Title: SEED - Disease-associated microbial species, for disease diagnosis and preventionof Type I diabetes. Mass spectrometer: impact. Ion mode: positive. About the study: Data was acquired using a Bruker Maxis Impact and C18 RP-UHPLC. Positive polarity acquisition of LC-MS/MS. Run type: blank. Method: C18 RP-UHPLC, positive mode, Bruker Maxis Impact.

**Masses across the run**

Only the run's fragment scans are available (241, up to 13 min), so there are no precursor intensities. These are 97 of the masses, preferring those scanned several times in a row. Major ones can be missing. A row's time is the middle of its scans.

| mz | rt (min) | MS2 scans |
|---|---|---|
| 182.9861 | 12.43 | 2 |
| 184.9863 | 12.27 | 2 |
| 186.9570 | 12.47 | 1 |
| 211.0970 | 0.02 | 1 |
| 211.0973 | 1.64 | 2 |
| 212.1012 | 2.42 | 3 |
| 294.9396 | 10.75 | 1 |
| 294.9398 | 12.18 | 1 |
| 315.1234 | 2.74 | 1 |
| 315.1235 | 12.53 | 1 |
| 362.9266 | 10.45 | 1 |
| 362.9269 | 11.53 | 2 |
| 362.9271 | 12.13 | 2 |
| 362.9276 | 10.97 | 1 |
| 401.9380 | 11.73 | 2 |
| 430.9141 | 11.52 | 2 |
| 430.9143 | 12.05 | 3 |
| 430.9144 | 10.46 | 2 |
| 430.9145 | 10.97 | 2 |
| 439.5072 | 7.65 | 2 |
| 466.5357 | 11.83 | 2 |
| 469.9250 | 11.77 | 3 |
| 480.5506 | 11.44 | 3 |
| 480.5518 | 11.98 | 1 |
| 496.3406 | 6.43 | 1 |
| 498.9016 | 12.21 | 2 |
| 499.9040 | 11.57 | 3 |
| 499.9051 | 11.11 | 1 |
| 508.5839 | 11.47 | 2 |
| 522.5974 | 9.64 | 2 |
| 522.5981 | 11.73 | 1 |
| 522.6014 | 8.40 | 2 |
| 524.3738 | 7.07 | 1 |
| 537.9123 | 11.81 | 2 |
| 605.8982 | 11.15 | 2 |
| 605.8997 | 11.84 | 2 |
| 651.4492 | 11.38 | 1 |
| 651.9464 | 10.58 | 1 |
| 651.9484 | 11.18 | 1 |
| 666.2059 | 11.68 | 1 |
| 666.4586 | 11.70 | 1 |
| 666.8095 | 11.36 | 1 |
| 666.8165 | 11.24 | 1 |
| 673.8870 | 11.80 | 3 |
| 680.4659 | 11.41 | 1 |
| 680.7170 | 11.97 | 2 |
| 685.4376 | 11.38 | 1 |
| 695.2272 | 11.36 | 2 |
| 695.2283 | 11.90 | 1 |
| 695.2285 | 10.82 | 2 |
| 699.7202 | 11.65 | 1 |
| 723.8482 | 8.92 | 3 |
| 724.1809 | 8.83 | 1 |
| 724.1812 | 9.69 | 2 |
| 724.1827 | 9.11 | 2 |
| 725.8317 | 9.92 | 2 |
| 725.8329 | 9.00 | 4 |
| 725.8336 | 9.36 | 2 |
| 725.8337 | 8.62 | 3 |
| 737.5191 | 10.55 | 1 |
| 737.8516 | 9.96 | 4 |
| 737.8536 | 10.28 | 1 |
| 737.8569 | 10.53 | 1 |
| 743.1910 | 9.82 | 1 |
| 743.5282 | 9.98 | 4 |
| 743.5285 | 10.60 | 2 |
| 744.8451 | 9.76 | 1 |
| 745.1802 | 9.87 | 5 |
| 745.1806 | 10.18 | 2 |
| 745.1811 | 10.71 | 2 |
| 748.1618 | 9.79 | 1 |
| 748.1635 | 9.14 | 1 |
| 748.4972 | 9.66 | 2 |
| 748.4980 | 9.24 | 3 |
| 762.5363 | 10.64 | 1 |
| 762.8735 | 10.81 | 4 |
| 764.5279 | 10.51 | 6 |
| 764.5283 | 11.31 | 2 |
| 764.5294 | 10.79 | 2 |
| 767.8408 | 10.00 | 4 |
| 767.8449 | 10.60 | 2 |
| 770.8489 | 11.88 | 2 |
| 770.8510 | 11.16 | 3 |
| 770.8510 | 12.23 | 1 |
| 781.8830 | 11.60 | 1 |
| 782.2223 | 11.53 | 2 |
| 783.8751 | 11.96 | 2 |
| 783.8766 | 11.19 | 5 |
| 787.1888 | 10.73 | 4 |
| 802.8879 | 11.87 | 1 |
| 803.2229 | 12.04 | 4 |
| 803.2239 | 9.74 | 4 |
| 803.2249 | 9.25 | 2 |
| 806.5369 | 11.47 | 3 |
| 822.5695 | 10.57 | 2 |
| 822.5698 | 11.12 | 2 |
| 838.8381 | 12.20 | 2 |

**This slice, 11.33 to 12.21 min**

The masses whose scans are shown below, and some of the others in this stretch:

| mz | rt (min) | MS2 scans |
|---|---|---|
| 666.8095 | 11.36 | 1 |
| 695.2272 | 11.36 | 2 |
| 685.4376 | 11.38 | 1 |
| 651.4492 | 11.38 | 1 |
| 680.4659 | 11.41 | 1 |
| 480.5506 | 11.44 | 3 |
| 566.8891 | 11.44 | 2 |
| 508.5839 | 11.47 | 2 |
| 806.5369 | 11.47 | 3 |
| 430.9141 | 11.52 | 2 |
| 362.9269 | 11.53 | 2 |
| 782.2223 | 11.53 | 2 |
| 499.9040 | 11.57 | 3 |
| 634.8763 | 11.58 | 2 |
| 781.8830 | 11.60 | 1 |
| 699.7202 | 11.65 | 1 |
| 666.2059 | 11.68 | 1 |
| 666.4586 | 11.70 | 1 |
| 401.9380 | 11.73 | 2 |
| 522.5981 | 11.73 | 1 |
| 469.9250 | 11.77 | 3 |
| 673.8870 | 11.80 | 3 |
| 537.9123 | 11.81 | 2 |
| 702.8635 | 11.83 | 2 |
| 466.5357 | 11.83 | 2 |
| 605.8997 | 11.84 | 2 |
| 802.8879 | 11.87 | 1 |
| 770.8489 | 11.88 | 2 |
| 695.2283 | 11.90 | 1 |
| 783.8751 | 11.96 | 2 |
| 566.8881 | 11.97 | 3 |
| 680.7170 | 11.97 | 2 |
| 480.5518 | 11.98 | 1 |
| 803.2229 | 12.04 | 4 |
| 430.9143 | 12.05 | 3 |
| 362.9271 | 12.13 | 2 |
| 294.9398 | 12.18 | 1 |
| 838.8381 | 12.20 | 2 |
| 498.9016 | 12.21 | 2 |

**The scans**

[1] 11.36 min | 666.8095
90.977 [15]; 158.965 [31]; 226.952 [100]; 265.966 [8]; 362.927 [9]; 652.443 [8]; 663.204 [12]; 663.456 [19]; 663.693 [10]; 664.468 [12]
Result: Reads as inorganic or metal-containing ion.

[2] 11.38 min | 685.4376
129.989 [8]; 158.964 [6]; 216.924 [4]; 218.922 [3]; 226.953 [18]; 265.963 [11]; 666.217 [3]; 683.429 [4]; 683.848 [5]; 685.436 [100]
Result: Ion formula probably C42H63NaO4P+. Another ion of the same compound would help confirm this.

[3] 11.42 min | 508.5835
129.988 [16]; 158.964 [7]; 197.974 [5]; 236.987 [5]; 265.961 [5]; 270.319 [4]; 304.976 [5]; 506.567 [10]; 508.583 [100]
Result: Ion formula probably C35H74N+. A better scan would help confirm this.

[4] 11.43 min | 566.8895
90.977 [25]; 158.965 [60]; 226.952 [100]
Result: Reads as salt cluster ion.

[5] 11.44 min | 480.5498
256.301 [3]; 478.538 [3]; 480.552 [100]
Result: Composition C33H70N+; not identified further.

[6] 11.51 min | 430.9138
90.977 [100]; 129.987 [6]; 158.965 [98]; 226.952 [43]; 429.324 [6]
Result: Reads as salt cluster ion.

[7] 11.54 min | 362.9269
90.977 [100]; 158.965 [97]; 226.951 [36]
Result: Reads as salt cluster ion.

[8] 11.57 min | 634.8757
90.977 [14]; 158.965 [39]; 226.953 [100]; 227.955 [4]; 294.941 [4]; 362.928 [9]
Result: Reads as salt cluster ion.

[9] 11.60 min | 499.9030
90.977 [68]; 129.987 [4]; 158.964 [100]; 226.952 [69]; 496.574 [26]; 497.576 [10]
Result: Reads as inorganic or metal-containing ion.

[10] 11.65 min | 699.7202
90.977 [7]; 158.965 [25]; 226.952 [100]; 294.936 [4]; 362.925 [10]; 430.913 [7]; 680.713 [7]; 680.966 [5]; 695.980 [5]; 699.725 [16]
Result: Reads as inorganic or metal-containing ion.

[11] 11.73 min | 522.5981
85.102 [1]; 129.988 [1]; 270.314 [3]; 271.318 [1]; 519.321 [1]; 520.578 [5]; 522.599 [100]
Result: Composition C36H76N+; not identified further.

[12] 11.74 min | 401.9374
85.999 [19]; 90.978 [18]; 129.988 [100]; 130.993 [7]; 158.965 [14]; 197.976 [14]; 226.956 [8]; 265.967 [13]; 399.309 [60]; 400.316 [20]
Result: Reads as inorganic or metal-containing ion.

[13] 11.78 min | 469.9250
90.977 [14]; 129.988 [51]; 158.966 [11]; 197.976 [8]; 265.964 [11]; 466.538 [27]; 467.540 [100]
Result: Reads as inorganic or metal-containing ion.

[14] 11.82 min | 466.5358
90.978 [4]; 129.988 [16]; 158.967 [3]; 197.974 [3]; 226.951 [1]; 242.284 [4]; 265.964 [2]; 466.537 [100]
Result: Reads as inorganic or metal-containing ion.

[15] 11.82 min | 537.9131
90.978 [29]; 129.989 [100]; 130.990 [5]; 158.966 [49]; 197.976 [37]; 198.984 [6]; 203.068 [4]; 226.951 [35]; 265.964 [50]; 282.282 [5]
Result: Reads as inorganic or metal-containing ion.

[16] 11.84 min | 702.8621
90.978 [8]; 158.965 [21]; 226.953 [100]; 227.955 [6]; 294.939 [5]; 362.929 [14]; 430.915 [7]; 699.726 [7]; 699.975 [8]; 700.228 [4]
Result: Reads as salt cluster ion.

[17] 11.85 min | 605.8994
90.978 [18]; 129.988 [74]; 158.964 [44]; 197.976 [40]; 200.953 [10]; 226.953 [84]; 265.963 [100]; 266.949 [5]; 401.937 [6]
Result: Reads as inorganic or metal-containing ion.

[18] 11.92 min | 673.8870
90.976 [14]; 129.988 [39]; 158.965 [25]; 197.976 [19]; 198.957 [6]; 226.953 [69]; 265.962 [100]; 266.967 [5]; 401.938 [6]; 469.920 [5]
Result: Reads as inorganic or metal-containing ion.

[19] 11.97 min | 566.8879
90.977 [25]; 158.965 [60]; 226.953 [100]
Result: Reads as salt cluster ion.

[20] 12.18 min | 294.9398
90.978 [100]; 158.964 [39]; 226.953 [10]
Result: Reads as salt cluster ion.

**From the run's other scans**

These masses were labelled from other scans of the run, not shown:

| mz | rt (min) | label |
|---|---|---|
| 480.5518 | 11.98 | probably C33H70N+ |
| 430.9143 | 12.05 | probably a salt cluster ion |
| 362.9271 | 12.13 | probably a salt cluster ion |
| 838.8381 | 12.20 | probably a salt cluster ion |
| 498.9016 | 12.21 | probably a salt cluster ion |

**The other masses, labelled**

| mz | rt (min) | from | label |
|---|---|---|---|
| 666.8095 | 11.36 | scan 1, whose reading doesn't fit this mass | unknown |
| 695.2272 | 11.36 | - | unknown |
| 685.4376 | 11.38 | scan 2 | tentatively C42H63NaO4P+ |
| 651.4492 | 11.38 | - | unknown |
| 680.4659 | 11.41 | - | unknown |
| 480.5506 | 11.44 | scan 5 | probably C33H70N+ |
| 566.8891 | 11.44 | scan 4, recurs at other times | probably a salt cluster ion (perhaps background, or a peak's tail) |
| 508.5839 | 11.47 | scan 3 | tentatively C35H74N+ |
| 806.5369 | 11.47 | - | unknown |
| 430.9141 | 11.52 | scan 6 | probably a salt cluster ion |
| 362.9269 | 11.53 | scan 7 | probably a salt cluster ion |
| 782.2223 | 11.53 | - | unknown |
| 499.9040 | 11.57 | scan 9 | probably an inorganic or metal-containing ion |
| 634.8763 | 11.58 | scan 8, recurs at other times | probably a salt cluster ion (perhaps background, or a peak's tail) |
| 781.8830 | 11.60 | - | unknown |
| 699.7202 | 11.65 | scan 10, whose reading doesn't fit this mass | unknown |
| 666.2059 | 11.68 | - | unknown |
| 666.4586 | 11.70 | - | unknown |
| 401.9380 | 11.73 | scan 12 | probably an inorganic or metal-containing ion |
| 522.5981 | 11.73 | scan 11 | probably C36H76N+ |
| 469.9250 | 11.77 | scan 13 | probably an inorganic or metal-containing ion |
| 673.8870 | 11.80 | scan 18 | probably an inorganic or metal-containing ion |
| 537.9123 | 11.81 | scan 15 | probably an inorganic or metal-containing ion |
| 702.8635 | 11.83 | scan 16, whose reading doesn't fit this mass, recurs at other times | unknown (perhaps background, or a peak's tail) |
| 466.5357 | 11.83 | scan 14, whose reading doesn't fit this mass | unknown |
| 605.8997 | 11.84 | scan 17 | probably an inorganic or metal-containing ion |
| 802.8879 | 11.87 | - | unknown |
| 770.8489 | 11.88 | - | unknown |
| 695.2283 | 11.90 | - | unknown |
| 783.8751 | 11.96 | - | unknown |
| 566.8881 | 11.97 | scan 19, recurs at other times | probably a salt cluster ion (perhaps background, or a peak's tail) |
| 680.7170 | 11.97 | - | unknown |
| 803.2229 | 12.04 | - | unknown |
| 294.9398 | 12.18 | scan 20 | probably a salt cluster ion |